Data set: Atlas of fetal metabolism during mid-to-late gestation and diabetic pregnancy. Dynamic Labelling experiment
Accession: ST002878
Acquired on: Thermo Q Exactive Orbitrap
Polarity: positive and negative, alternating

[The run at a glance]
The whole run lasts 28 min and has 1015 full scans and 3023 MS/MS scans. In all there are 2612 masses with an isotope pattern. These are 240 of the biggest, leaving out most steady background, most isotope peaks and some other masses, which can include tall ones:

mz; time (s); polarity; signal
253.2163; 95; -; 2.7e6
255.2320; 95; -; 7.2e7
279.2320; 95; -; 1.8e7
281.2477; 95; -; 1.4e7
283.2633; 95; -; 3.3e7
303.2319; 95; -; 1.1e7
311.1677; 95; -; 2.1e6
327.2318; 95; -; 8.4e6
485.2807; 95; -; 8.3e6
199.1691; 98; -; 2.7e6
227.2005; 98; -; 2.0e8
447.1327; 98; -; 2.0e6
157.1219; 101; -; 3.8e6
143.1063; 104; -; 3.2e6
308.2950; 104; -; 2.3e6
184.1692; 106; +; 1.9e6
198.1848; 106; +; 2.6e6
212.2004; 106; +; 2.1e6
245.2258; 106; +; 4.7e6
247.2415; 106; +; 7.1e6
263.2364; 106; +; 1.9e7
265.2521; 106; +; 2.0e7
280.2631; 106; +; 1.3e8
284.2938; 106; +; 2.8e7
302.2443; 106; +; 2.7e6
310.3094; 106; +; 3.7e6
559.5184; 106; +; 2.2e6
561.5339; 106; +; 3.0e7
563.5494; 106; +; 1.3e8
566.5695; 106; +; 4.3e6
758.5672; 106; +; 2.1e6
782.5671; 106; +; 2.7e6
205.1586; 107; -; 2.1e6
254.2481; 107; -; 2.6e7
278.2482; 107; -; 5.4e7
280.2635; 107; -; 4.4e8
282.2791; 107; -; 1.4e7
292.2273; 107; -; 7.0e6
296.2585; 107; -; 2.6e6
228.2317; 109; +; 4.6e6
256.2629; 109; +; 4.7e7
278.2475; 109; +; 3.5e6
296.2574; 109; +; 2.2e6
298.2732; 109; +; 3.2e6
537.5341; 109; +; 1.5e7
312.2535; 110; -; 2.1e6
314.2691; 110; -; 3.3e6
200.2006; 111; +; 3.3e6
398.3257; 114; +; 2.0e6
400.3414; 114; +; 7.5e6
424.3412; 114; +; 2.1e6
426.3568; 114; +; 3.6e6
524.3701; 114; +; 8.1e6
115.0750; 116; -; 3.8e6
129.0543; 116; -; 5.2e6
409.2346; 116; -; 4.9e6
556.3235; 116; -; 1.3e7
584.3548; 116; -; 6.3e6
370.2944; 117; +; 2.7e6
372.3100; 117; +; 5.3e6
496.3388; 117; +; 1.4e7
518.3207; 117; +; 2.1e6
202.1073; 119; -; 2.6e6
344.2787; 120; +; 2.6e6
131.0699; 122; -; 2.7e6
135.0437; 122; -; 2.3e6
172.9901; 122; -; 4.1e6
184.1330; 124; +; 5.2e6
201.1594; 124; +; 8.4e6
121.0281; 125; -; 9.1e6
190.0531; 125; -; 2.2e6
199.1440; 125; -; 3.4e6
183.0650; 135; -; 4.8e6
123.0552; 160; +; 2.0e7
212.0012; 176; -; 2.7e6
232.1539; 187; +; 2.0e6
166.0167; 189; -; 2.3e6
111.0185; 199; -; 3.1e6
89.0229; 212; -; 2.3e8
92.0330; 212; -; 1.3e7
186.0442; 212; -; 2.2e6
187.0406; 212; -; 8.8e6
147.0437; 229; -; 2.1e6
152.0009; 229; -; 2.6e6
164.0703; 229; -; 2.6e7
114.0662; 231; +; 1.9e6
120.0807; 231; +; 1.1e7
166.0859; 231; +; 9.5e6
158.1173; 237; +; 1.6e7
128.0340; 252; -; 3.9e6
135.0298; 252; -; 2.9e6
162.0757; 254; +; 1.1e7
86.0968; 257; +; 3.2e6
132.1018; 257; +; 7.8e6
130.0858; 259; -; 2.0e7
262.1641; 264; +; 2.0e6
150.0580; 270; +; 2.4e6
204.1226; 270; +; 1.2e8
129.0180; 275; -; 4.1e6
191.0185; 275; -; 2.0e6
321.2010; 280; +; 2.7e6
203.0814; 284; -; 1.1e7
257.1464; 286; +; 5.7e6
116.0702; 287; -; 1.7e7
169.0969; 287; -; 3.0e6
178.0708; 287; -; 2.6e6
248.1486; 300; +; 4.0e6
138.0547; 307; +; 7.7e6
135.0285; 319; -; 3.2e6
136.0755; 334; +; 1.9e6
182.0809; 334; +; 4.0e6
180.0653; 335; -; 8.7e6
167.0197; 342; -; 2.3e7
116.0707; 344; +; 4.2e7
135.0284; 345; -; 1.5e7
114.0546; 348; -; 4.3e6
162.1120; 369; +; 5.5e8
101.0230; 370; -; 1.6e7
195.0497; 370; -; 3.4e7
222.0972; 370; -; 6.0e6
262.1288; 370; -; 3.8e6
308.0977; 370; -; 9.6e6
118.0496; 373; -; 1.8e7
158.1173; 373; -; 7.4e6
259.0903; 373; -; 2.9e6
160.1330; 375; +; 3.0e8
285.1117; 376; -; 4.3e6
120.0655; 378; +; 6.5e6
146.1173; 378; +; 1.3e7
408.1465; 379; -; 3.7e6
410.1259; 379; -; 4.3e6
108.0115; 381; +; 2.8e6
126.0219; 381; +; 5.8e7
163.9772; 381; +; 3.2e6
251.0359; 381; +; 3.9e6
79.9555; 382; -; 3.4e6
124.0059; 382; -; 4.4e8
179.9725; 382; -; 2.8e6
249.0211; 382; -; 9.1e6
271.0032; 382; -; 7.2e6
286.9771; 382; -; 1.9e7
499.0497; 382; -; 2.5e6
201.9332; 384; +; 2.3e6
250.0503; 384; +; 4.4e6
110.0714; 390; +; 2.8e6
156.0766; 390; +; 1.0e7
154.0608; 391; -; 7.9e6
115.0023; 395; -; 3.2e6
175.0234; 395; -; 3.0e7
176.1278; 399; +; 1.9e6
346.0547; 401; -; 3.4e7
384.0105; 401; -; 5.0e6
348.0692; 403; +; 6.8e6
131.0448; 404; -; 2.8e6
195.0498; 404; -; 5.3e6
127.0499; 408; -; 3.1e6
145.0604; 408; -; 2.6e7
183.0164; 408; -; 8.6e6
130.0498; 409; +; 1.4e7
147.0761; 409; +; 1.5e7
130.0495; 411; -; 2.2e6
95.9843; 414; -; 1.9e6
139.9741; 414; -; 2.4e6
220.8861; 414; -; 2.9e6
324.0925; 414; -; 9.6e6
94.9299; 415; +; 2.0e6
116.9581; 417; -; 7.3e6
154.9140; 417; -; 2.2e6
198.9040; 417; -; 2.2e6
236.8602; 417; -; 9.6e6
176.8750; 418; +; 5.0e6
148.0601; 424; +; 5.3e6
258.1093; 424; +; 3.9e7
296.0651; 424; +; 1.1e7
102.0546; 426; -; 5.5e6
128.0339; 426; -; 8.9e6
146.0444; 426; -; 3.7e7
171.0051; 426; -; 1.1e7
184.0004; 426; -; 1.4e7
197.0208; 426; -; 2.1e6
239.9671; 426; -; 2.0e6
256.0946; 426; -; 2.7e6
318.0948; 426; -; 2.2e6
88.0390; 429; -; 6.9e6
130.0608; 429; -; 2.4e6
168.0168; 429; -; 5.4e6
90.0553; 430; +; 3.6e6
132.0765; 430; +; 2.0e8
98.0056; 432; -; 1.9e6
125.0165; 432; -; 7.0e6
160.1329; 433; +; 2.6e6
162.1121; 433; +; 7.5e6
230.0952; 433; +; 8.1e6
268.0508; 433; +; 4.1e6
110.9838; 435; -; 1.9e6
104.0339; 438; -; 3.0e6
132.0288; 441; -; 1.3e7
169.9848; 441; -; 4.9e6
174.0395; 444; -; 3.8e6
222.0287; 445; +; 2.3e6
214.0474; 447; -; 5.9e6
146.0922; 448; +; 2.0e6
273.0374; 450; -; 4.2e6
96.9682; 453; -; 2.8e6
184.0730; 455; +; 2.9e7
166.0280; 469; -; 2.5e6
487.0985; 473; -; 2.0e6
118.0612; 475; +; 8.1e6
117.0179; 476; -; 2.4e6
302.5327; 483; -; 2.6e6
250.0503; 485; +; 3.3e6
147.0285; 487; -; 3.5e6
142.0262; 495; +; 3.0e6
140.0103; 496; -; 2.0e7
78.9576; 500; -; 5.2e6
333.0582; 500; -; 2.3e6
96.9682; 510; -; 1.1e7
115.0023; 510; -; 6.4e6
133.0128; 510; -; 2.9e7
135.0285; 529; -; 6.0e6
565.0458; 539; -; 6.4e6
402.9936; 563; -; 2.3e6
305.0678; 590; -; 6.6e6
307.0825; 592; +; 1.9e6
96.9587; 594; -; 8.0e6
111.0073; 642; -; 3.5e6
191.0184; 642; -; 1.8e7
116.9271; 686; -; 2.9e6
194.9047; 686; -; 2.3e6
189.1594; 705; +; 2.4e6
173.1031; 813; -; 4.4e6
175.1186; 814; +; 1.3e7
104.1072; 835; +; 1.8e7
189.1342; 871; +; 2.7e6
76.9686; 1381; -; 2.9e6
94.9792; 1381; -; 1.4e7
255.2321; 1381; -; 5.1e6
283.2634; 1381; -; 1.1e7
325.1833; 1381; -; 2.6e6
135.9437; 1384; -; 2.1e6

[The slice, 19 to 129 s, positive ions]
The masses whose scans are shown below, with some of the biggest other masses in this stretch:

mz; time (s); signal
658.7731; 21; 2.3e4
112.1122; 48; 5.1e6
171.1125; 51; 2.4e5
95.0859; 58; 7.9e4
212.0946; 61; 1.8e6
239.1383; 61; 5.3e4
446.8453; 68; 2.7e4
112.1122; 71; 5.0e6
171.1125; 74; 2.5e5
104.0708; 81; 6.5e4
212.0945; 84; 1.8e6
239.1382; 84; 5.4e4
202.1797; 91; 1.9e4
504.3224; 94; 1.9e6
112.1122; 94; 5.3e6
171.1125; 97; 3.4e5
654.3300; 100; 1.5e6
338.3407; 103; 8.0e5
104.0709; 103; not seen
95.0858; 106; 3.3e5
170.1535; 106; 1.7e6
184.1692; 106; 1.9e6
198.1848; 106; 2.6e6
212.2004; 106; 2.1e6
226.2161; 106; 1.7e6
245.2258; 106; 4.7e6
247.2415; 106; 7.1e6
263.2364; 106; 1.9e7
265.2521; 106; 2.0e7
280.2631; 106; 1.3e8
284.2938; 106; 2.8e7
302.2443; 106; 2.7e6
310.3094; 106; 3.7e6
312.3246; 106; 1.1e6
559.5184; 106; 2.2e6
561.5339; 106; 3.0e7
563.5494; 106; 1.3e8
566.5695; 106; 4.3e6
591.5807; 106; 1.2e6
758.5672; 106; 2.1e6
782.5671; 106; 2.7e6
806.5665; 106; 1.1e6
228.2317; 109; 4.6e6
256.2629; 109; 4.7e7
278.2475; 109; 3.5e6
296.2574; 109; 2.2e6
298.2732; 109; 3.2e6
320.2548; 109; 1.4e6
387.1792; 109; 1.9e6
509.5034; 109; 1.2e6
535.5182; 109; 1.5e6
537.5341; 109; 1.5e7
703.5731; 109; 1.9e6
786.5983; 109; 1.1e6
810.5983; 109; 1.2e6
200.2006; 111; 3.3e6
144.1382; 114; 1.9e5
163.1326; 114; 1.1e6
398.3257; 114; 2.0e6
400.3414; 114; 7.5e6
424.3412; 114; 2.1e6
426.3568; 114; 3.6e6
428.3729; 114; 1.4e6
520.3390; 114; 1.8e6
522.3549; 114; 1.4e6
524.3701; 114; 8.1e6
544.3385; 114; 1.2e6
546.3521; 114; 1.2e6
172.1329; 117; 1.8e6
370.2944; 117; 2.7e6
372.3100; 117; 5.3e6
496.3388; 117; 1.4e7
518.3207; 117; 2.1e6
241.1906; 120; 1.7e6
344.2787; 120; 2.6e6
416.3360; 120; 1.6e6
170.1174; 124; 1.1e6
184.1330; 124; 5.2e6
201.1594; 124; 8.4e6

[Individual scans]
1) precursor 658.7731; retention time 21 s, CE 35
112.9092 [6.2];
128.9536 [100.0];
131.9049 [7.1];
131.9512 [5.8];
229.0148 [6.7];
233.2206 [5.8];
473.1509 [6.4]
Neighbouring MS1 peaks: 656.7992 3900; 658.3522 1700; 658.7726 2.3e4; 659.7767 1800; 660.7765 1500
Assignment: Likely inorganic or metal-containing ion.

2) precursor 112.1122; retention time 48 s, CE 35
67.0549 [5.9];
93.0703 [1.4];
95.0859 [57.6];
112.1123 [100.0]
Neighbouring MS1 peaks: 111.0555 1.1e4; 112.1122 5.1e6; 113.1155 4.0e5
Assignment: Composition C7H14N+; not identified further.
Peak formulas, by exact mass: 112.1123 C7H14N+ precursor; 95.0859 C7H11+ (loss of NH3); 67.0549 C5H7+ (loss of C2H7N)

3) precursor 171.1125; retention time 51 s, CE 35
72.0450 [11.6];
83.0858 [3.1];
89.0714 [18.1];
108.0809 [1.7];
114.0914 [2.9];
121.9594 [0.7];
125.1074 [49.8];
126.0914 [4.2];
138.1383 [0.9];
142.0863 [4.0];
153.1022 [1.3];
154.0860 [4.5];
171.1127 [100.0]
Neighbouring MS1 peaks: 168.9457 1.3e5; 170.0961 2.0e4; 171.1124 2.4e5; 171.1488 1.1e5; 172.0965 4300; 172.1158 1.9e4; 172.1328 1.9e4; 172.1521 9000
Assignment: Composition C8H15N2O2+; not identified further.
Peak formulas, by exact mass: 171.1127 C8H15N2O2+ precursor; 154.0860 C8H12NO2+ (loss of NH3); 142.0863 C7H12NO2+ (loss of CH3N); 126.0914 C7H12NO+ (loss of CH3NO); 125.1074 C7H13N2+ (loss of CH2O2); 114.0914 C6H12NO+ (loss of C2H3NO); 89.0714 C3H9N2O+ (loss of C5H6O); 83.0858 C6H11+ (loss of C2H4N2O2); 72.0450 C3H6NO+ (loss of C5H9NO)

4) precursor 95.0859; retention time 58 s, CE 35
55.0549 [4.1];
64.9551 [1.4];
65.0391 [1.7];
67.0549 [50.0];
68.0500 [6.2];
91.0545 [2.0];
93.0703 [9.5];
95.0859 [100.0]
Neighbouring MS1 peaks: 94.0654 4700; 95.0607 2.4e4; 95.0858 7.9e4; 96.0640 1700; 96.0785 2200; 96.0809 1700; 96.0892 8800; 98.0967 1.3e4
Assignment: Composition C7H11+; not identified further.
Peak formulas, by exact mass: 95.0859 C7H11+ precursor; 67.0549 C5H7+ (loss of C2H4); 55.0549 C4H7+ (loss of C3H4)

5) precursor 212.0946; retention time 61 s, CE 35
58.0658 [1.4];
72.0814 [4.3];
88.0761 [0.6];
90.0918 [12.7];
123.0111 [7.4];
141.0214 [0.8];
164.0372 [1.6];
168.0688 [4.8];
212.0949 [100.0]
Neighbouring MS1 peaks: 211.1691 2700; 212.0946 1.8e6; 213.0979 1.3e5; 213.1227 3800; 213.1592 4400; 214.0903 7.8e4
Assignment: Composition C7H18NO4S+; not identified further. Class: Organic sulfonic acids and derivatives.
Peak formulas, by exact mass: 212.0949 C7H18NO4S+ precursor; 168.0688 C5H14NO3S+ (loss of C2H4O); 164.0372 C5H10NO3S+; 141.0214 C3H9O4S+ (loss of C4H9N); 123.0111 C3H7O3S+ (loss of C4H11NO); 90.0918 C4H12NO+; 88.0761 C4H10NO+; 72.0814 C4H10N+; 58.0658 C3H8N+

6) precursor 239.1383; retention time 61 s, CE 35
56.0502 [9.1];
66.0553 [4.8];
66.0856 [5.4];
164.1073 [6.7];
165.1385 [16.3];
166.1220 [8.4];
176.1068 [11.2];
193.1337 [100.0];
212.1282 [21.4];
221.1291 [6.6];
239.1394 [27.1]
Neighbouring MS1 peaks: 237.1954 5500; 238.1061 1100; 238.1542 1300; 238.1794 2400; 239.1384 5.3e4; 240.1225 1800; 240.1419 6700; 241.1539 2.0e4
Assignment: Composition C12H19N2O3+; not identified further.
Structure candidates for C12H18N2O3 [M+H]+, most likely first: O=C(O)C1C2CNCC(C2)C2CCCC(=O)N21: 4%; 2-amino-6-(2-formyl-5-methylpyrrol-1-yl)hexanoic acid, Cc1ccc(C=O)n1CCCCC(N)C(=O)O (in silico): 4%; O=C(O)C1CC2(CN1)CC1(CCCC1)NC2=O: 3%; none of these: 89%
Peak formulas, by exact mass: 239.1394 C12H19N2O3+ precursor; 221.1291 C12H17N2O2+ (loss of H2O); 212.1282 C11H18NO3+ (loss of HCN); 193.1337 C11H17N2O+ (loss of CH2O2); 176.1068 C11H14NO+ (loss of CH5NO2); 166.1220 C10H16NO+ (loss of C2H3NO2); 165.1385 C10H17N2+ (loss of C2H2O3); 164.1073 C10H14NO+ (loss of C2H5NO2); 56.0502 C3H6N+

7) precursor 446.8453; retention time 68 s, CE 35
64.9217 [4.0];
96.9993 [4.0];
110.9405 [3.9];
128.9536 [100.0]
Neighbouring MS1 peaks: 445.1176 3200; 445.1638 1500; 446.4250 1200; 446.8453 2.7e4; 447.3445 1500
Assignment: Likely inorganic or metal-containing ion.

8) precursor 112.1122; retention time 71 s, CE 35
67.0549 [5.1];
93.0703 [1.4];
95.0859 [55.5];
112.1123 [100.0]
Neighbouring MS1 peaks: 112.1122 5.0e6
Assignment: Composition C7H14N+; not identified further.
Peak formulas, by exact mass: 112.1123 C7H14N+ precursor; 95.0859 C7H11+ (loss of NH3); 67.0549 C5H7+ (loss of C2H7N)

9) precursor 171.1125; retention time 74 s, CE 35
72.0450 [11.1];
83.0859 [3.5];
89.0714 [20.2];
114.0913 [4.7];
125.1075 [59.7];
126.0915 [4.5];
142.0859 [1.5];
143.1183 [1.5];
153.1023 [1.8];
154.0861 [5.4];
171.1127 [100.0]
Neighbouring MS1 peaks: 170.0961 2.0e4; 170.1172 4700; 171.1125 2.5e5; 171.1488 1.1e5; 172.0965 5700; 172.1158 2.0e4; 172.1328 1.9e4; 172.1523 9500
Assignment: Composition C8H15N2O2+; not identified further.
Peak formulas, by exact mass: 171.1127 C8H15N2O2+ precursor; 154.0861 C8H12NO2+ (loss of NH3); 126.0915 C7H12NO+ (loss of CH3NO); 125.1075 C7H13N2+ (loss of CH2O2); 114.0913 C6H12NO+ (loss of C2H3NO); 89.0714 C3H9N2O+ (loss of C5H6O); 83.0859 C6H11+ (loss of C2H4N2O2); 72.0450 C3H6NO+ (loss of C5H9NO)

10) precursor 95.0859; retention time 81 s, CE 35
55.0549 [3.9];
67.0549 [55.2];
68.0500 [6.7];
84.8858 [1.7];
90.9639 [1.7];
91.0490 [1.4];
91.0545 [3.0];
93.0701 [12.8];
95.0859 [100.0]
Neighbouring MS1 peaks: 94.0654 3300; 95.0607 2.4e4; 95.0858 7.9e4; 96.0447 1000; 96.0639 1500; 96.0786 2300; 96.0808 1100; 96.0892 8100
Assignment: Composition C7H11+; not identified further.
Peak formulas, by exact mass: 95.0859 C7H11+ precursor; 67.0549 C5H7+ (loss of C2H4); 55.0549 C4H7+ (loss of C3H4)

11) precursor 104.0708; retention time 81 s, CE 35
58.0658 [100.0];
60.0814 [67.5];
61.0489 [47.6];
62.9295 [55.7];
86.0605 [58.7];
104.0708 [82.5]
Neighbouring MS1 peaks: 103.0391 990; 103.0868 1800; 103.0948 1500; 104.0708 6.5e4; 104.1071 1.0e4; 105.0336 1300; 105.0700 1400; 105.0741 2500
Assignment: Composition C4H10NO2+; not identified further.
Structure candidates for C4H9NO2 [M+H]+, most likely first: 1-hydroxy-1-(methylamino)propan-2-one, CNC(O)C(C)=O: 5%; 3-amino-1-hydroxybutan-2-one, CC(N)C(=O)CO: 4%; 2-hydroxy-3-(methylamino)propanal, CNCC(O)C=O: 4%; none of these: 87%
Peak formulas, by exact mass: 104.0708 C4H10NO2+ precursor; 86.0605 C4H8NO+ (loss of H2O); 60.0814 C3H10N+ (loss of CO2); 58.0658 C3H8N+ (loss of CH2O2)

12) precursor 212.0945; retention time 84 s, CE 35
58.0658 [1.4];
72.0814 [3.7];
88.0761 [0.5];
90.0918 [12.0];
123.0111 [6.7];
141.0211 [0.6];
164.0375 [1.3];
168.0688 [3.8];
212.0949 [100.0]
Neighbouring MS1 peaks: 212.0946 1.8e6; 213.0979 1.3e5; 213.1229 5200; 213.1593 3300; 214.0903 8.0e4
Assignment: Composition C7H18NO4S+; not identified further.
Peak formulas, by exact mass: 212.0949 C7H18NO4S+ precursor; 168.0688 C5H14NO3S+ (loss of C2H4O); 164.0375 C5H10NO3S+; 141.0211 C3H9O4S+ (loss of C4H9N); 123.0111 C3H7O3S+ (loss of C4H11NO); 90.0918 C4H12NO+; 88.0761 C4H10NO+; 72.0814 C4H10N+; 58.0658 C3H8N+

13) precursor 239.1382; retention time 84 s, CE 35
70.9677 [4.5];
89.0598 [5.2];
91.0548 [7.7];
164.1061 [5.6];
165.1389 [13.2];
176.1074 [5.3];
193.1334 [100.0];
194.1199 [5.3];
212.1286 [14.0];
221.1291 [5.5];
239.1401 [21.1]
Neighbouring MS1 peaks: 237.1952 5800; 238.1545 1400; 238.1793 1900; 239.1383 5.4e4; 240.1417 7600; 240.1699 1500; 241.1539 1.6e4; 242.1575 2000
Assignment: Composition C12H19N2O3+; not identified further.
Structure candidates for C12H18N2O3 [M+H]+, most likely first: O=C(O)C1C2CNCC(C2)C2CCCC(=O)N21: 4%; 2-amino-6-(2-formyl-5-methylpyrrol-1-yl)hexanoic acid, Cc1ccc(C=O)n1CCCCC(N)C(=O)O (in silico): 4%; O=C(O)C1CC2(CN1)CC1(CCCC1)NC2=O: 3%; none of these: 89%
Peak formulas, by exact mass: 239.1401 C12H19N2O3+ precursor; 221.1291 C12H17N2O2+ (loss of H2O); 212.1286 C11H18NO3+ (loss of HCN); 193.1334 C11H17N2O+ (loss of CH2O2); 176.1074 C11H14NO+ (loss of CH5NO2); 165.1389 C10H17N2+ (loss of C2H2O3); 91.0548 C7H7+

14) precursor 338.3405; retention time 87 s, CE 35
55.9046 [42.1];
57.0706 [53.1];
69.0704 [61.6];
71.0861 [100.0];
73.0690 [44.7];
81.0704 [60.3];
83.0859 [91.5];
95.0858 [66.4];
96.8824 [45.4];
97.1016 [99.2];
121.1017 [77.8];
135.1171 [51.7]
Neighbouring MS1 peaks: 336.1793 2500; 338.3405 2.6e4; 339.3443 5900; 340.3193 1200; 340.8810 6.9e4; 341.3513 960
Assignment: Composition C22H44NO+; not identified further.
Peak formulas, by exact mass: 135.1171 C10H15+; 121.1017 C9H13+; 97.1016 C7H13+; 95.0858 C7H11+; 83.0859 C6H11+; 81.0704 C6H9+; 71.0861 C5H11+; 69.0704 C5H9+; 57.0706 C4H9+

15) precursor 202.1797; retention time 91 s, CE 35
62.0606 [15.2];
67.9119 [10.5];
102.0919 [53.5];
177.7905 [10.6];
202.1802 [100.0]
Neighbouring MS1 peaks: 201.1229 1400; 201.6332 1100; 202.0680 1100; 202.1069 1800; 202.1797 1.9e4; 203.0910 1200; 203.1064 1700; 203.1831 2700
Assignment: [M+H]+ of C11H23NO2, probably 4-Hydroxy-1-(2-hydroxyethyl)-2,2,6,6-tetramethylpiperidine, CC1(C)CC(O)CC(C)(C)N1CCO.
Structure candidates for C11H23NO2 [M+H]+, most likely first: 4-Hydroxy-1-(2-hydroxyethyl)-2,2,6,6-tetramethylpiperidine, CC1(C)CC(O)CC(C)(C)N1CCO: 77%; 1-(methoxymethyl)-2,2,6,6-tetramethylpiperidin-4-ol, COCN1C(C)(C)CC(O)CC1(C)C: 3%; none of these: 20%
Peak formulas, by exact mass: 202.1802 C11H24NO2+ precursor; 102.0919 C5H12NO+; 62.0606 C2H8NO+

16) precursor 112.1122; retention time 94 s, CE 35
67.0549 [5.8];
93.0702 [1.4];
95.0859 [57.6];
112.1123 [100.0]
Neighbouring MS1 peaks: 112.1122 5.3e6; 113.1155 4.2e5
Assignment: Composition C7H14N+; not identified further.
Peak formulas, by exact mass: 112.1123 C7H14N+ precursor; 95.0859 C7H11+ (loss of NH3); 67.0549 C5H7+ (loss of C2H7N)

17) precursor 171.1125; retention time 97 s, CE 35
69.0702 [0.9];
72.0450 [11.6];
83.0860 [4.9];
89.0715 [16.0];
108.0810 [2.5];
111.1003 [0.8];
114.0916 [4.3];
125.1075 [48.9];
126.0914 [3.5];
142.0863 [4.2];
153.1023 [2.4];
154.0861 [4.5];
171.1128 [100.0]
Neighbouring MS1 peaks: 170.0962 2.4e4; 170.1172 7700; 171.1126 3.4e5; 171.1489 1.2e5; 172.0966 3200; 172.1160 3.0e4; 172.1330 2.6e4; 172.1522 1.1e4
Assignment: Composition C8H15N2O2+; not identified further.
Peak formulas, by exact mass: 171.1128 C8H15N2O2+ precursor; 154.0861 C8H12NO2+ (loss of NH3); 153.1023 C8H13N2O+ (loss of H2O); 142.0863 C7H12NO2+ (loss of CH3N); 126.0914 C7H12NO+ (loss of CH3NO); 125.1075 C7H13N2+ (loss of CH2O2); 114.0916 C6H12NO+ (loss of C2H3NO); 108.0810 C7H10N+ (loss of CH5NO2); 89.0715 C3H9N2O+ (loss of C5H6O); 83.0860 C6H11+ (loss of C2H4N2O2); 72.0450 C3H6NO+ (loss of C5H9NO)

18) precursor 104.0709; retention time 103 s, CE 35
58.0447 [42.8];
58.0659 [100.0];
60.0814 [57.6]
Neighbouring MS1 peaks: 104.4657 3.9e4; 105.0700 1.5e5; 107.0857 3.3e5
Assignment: Best ion formula, uncertain: C4H10NO2+.
Structure candidates for C4H9NO2 [M+H]+, most likely first: N-Ethylglycine, CCNCC(=O)O: 31%; Dimethylglycine, CN(C)CC(=O)O: 6%; none of these: 63%
Peak formulas, by exact mass: 60.0814 C3H10N+ (loss of CO2); 58.0659 C3H8N+ (loss of CH2O2)

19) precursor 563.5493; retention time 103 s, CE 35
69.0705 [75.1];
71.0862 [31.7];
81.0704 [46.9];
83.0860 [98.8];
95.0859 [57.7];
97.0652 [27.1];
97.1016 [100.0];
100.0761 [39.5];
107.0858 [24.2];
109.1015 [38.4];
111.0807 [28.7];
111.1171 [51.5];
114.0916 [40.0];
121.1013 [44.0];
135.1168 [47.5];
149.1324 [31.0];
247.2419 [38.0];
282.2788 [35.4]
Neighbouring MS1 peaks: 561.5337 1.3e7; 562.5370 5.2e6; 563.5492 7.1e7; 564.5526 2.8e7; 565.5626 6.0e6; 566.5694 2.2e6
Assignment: Composition C36H71N2O2+; not identified further. This scan alone may not settle the call.
Peak formulas, by exact mass: 282.2788 C18H36NO+; 247.2419 C18H31+; 149.1324 C11H17+; 135.1168 C10H15+; 121.1013 C9H13+; 114.0916 C6H12NO+; 111.1171 C8H15+; 111.0807 C7H11O+; 109.1015 C8H13+; 107.0858 C8H11+; 100.0761 C5H10NO+; 97.1016 C7H13+; 97.0652 C6H9O+; 95.0859 C7H11+; 83.0860 C6H11+; 81.0704 C6H9+; 71.0862 C5H11+; 69.0705 C5H9+

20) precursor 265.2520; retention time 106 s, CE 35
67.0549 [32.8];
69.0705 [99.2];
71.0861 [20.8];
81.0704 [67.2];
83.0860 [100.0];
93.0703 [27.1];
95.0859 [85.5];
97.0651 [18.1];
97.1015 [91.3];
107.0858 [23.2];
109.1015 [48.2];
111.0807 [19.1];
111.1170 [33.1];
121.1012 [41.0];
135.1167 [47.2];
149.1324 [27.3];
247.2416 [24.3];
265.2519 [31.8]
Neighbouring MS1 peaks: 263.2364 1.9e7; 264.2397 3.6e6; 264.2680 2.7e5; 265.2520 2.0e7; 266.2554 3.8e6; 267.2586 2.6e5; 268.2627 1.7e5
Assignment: Composition C18H33O+; not identified further.
Peak formulas, by exact mass: 265.2519 C18H33O+ precursor; 247.2416 C18H31+ (loss of H2O); 149.1324 C11H17+; 135.1167 C10H15+; 121.1012 C9H13+; 111.1170 C8H15+; 111.0807 C7H11O+; 109.1015 C8H13+; 107.0858 C8H11+; 97.1015 C7H13+; 97.0651 C6H9O+; 95.0859 C7H11+; 93.0703 C7H9+; 83.0860 C6H11+; 81.0704 C6H9+; 71.0861 C5H11+; 69.0705 C5H9+; 67.0549 C5H7+

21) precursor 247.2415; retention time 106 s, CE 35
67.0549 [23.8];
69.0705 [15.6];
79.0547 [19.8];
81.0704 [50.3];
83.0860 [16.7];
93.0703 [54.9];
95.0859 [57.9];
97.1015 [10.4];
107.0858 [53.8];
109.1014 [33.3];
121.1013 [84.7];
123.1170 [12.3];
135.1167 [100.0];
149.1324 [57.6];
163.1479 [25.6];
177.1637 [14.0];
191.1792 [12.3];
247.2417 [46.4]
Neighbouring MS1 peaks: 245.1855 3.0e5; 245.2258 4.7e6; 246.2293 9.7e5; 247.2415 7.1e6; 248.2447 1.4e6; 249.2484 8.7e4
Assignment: Appears at about the same time as scan 19, whose fragments include this mass, so it may be a piece broken off in the ion source. From this scan alone: Composition C18H31+; not identified further.
Peak formulas, by exact mass: 247.2417 C18H31+ precursor; 191.1792 C14H23+ (loss of C4H8); 177.1637 C13H21+ (loss of C5H10); 163.1479 C12H19+ (loss of C6H12); 149.1324 C11H17+ (loss of C7H14); 135.1167 C10H15+; 123.1170 C9H15+; 121.1013 C9H13+; 109.1014 C8H13+; 107.0858 C8H11+; 97.1015 C7H13+; 95.0859 C7H11+; 93.0703 C7H9+; 83.0860 C6H11+; 81.0704 C6H9+; 79.0547 C6H7+; 69.0705 C5H9+; 67.0549 C5H7+

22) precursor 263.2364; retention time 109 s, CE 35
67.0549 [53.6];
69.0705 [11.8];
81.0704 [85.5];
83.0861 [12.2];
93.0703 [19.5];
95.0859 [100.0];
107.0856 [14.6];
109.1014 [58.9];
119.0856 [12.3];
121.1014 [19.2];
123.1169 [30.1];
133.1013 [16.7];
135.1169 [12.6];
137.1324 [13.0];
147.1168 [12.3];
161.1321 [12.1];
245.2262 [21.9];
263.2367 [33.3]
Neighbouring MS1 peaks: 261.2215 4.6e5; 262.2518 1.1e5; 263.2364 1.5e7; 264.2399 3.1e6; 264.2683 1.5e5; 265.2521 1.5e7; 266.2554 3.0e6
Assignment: Composition C18H31O+; not identified further.
Peak formulas, by exact mass: 263.2367 C18H31O+ precursor; 245.2262 C18H29+ (loss of H2O); 161.1321 C12H17+; 147.1168 C11H15+; 137.1324 C10H17+; 135.1169 C10H15+; 133.1013 C10H13+; 123.1169 C9H15+; 121.1014 C9H13+; 119.0856 C9H11+; 109.1014 C8H13+; 107.0856 C8H11+; 95.0859 C7H11+; 93.0703 C7H9+; 83.0861 C6H11+; 81.0704 C6H9+; 69.0705 C5H9+; 67.0549 C5H7+

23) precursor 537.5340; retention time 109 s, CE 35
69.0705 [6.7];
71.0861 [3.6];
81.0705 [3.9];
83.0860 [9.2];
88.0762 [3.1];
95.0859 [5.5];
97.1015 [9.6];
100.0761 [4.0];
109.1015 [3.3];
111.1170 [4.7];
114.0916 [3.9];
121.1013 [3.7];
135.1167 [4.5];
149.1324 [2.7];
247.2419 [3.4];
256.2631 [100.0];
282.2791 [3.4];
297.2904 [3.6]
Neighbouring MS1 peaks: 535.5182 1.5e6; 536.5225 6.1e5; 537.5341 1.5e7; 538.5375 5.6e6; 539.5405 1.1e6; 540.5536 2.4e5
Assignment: Composition C34H69N2O2+; not identified further. Class: Fatty Acyls.
Peak formulas, by exact mass: 256.2631 C16H34NO+; 135.1167 C10H15+; 111.1170 C8H15+; 100.0761 C5H10NO+; 97.1015 C7H13+; 95.0859 C7H11+; 83.0860 C6H11+; 69.0705 C5H9+

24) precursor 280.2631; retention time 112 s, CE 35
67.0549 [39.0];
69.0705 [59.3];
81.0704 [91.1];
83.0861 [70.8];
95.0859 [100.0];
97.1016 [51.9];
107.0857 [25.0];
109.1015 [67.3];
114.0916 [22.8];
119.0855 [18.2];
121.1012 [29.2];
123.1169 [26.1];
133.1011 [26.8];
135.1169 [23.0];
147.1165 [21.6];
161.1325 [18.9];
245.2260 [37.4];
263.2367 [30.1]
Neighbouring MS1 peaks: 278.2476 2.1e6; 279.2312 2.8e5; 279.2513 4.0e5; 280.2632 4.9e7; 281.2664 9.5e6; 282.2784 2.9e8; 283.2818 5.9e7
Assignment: Tentatively the lipid FA 18:2 amide (C18H33NO, [M+H]+).
Peak formulas, by exact mass: 263.2367 C18H31O+ (loss of NH3); 245.2260 C18H29+ (loss of H2O + NH3); 147.1165 C11H15+; 135.1169 C10H15+; 133.1011 C10H13+; 123.1169 C9H15+; 121.1012 C9H13+; 119.0855 C9H11+; 114.0916 C6H12NO+; 109.1015 C8H13+; 107.0857 C8H11+; 97.1016 C7H13+; 95.0859 C7H11+; 83.0861 C6H11+; 81.0704 C6H9+; 69.0705 C5H9+; 67.0549 C5H7+

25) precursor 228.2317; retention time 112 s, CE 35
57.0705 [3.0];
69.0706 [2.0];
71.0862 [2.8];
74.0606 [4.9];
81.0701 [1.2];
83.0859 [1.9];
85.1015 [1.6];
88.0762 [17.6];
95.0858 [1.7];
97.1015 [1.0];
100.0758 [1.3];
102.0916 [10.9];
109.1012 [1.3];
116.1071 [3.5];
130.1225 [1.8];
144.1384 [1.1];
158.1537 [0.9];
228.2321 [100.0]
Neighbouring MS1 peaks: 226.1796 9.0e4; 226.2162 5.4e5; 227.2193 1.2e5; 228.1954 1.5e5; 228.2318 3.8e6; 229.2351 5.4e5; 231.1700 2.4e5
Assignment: Tetradecanamide, CCCCCCCCCCCCCC(N)=O or a close isomer (C14H29NO, [M+H]+).
Peak formulas, by exact mass: 228.2321 C14H30NO+ precursor; 158.1537 C9H20NO+ (loss of C5H10); 144.1384 C8H18NO+ (loss of C6H12); 130.1225 C7H16NO+ (loss of C7H14); 116.1071 C6H14NO+; 109.1012 C8H13+; 102.0916 C5H12NO+; 100.0758 C5H10NO+; 97.1015 C7H13+; 95.0858 C7H11+; 88.0762 C4H10NO+; 85.1015 C6H13+; 83.0859 C6H11+; 81.0701 C6H9+; 74.0606 C3H8NO+; 71.0862 C5H11+; 69.0706 C5H9+; 57.0705 C4H9+

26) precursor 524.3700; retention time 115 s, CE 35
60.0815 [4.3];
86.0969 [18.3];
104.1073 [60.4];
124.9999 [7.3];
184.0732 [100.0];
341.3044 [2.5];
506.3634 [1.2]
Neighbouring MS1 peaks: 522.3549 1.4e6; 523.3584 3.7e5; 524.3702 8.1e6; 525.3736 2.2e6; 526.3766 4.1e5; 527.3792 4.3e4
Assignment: Fragments are those of a lysophosphatidylcholine. Mass fits LPC 18:0, C26H54NO7P, as [M+H]+.
Peak formulas, by exact mass: 184.0732 C5H15NO4P+; 124.9999 C2H6O4P+; 104.1073 C5H14NO+; 86.0969 C5H12N+; 60.0815 C3H10N+

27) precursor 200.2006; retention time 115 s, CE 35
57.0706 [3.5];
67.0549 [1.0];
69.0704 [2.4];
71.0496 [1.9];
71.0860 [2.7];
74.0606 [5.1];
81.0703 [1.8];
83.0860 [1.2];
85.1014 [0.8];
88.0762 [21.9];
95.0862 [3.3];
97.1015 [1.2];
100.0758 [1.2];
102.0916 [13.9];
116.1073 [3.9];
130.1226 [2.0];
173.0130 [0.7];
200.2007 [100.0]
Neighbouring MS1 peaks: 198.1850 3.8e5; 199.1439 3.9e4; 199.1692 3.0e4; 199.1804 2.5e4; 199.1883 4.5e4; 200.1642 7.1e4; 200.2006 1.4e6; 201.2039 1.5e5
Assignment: [M+H]+ of C12H25NO; probably Dodecanamide, CCCCCCCCCCCC(N)=O or a near isomer. Class: Fatty Acyls.
Peak formulas, by exact mass: 200.2007 C12H26NO+ precursor; 130.1226 C7H16NO+ (loss of C5H10); 116.1073 C6H14NO+ (loss of C6H12); 102.0916 C5H12NO+ (loss of C7H14); 100.0758 C5H10NO+; 97.1015 C7H13+; 95.0862 C7H11+; 88.0762 C4H10NO+; 83.0860 C6H11+; 81.0703 C6H9+; 74.0606 C3H8NO+; 71.0860 C5H11+; 71.0496 C4H7O+; 69.0704 C5H9+; 67.0549 C5H7+; 57.0706 C4H9+

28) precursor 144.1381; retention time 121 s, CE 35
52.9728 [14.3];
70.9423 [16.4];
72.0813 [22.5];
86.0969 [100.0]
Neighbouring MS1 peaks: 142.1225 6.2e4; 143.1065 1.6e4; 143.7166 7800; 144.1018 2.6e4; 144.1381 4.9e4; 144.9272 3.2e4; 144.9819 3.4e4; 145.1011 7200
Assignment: Ion C8H18NO+, likely [M+H]+ of C8H17NO; structure open.
Structure candidates for C8H17NO [M+H]+, most likely first: 4-(propylamino)pentan-2-one, CCCNC(C)CC(C)=O: 11%; none of these: 89%
Peak formulas, by exact mass: 86.0969 C5H12N+ (loss of C3H6O); 72.0813 C4H10N+ (loss of C4H8O)

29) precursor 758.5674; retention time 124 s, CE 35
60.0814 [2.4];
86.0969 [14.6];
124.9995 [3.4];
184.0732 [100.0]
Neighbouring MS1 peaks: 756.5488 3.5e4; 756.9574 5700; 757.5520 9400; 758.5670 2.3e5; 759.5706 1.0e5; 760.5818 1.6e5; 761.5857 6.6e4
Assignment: Lipid PC 34:2 (C42H80NO8P, [M+H]+); chains and positions are not fixed.
Peak formulas, by exact mass: 184.0732 C5H15NO4P+; 86.0969 C5H12N+

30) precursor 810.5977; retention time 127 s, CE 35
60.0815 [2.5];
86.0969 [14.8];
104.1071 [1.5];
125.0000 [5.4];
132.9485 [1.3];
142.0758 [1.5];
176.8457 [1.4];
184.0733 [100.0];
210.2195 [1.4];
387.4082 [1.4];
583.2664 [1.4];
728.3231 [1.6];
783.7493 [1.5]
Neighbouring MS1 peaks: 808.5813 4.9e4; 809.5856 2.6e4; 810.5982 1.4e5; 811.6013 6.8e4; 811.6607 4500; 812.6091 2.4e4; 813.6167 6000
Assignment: Lipid: PC 38:4 (C46H84NO8P, [M+H]+).
Peak formulas, by exact mass: 184.0733 C5H15NO4P+; 125.0000 C2H6O4P+; 86.0969 C5H12N+

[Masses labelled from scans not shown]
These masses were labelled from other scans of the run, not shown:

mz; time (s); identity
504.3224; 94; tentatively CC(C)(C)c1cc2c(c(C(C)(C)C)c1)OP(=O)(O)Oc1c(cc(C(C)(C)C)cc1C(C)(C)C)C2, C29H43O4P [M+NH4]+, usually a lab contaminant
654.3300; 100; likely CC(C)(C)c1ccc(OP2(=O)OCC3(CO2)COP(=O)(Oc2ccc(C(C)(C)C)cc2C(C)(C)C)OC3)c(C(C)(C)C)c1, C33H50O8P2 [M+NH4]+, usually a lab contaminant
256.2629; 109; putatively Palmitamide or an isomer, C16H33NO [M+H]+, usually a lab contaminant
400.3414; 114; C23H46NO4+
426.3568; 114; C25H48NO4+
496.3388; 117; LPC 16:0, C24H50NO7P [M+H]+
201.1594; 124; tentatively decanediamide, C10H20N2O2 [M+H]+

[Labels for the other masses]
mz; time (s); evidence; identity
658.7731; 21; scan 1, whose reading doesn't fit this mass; not assigned
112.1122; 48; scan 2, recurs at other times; C7H14N+ (perhaps background, or a peak's tail)
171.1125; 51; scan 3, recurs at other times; C8H15N2O2+ (perhaps background, or a peak's tail)
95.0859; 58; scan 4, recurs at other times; C7H11+ (perhaps background, or a peak's tail)
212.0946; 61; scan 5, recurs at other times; C7H18NO4S+ (perhaps background, or a peak's tail)
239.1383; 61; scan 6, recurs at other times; C12H19N2O3+ (perhaps background, or a peak's tail)
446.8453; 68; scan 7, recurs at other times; probably an inorganic or metal-containing ion (perhaps background, or a peak's tail)
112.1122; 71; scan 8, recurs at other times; C7H14N+ (perhaps background, or a peak's tail)
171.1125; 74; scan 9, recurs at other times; C8H15N2O2+ (perhaps background, or a peak's tail)
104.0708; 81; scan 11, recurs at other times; C4H10NO2+ (perhaps background, or a peak's tail)
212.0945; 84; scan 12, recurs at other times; C7H18NO4S+ (perhaps background, or a peak's tail)
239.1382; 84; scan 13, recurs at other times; C12H19N2O3+ (perhaps background, or a peak's tail)
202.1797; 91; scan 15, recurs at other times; likely 4-Hydroxy-1-(2-hydroxyethyl)-2,2,6,6-tetramethylpiperidine, C11H23NO2 [M+H]+, usually a lab contaminant (perhaps background, or a peak's tail)
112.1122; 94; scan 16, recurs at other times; C7H14N+ (perhaps background, or a peak's tail)
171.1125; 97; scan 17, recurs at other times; C8H15N2O2+ (perhaps background, or a peak's tail)
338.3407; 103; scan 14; C22H44NO+
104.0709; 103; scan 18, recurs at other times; tentatively C4H10NO2+ (not in the survey scan, so doubtful) (perhaps background, or a peak's tail)
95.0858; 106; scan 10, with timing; C7H11+, probably an in-source fragment of the molecule that gives 280.2631 (tentatively FA 18:2 amide)
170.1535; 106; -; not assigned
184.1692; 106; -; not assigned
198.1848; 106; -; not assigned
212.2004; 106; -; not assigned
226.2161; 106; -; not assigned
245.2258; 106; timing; probably an in-source fragment of the molecule that gives 280.2631 (tentatively FA 18:2 amide)
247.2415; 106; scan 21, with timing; C18H31+, probably an in-source fragment of the molecule that gives 563.5494 (C36H71N2O2+)
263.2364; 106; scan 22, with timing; probably [M+H-NH3]+ of the molecule that gives 280.2631 (tentatively FA 18:2 amide)
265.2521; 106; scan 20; C18H33O+
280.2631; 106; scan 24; tentatively FA 18:2 amide, C18H33NO [M+H]+
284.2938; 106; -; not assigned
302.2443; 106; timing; probably [M+Na]+ of the molecule that gives 280.2631 (tentatively FA 18:2 amide)
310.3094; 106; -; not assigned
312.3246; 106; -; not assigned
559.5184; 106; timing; probably [2M+H]+ of the molecule that gives 280.2631 (tentatively FA 18:2 amide)
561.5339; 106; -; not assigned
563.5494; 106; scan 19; probably C36H71N2O2+
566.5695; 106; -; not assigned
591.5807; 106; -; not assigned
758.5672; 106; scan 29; PC 34:2, C42H80NO8P [M+H]+
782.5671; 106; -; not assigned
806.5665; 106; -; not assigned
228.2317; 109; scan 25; Tetradecanamide or an isomer, C14H29NO [M+H]+, usually a lab contaminant
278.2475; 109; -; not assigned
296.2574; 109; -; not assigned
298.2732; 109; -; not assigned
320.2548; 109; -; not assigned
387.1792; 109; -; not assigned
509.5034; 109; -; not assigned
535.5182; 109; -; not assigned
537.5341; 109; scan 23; C34H69N2O2+
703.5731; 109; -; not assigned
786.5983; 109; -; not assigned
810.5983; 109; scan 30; PC 38:4, C46H84NO8P [M+H]+
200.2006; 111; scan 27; likely Dodecanamide or an isomer, C12H25NO [M+H]+, usually a lab contaminant
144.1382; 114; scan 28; probably C8H17NO [M+H]+
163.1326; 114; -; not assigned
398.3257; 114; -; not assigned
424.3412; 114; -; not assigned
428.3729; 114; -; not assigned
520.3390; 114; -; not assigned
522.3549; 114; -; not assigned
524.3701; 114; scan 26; LPC 18:0, C26H54NO7P [M+H]+
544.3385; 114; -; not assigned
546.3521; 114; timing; probably [M+Na]+ of the molecule that gives 524.3701 (LPC 18:0)
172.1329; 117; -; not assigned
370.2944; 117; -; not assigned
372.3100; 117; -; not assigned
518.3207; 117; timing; probably [M+Na]+ of the molecule that gives 496.3388 (LPC 16:0)
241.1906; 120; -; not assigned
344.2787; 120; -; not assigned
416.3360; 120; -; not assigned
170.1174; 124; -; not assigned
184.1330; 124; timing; probably [M+H-NH3]+ of the molecule that gives 201.1594 (tentatively decanediamide)

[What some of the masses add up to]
- At 106 s, 6 masses probably come from one molecule, tentatively FA 18:2 amide (C18H33NO): 280.2631 [M+H]+, 302.2443 [M+Na]+, 559.5184 [2M+H]+, 263.2364 [M+H-NH3]+, 95.0858 fragment and 245.2258 fragment.
- At 114 s, 2 masses probably come from one molecule, LPC 18:0 (C26H54NO7P): 524.3701 [M+H]+ and 546.3521 [M+Na]+.
- At 117 s, 2 masses probably come from one molecule, LPC 16:0 (C24H50NO7P): 496.3388 [M+H]+ and 518.3207 [M+Na]+.
- At 124 s, 2 masses probably come from one molecule, tentatively decanediamide (C10H20N2O2): 201.1594 [M+H]+ and 184.1330 [M+H-NH3]+.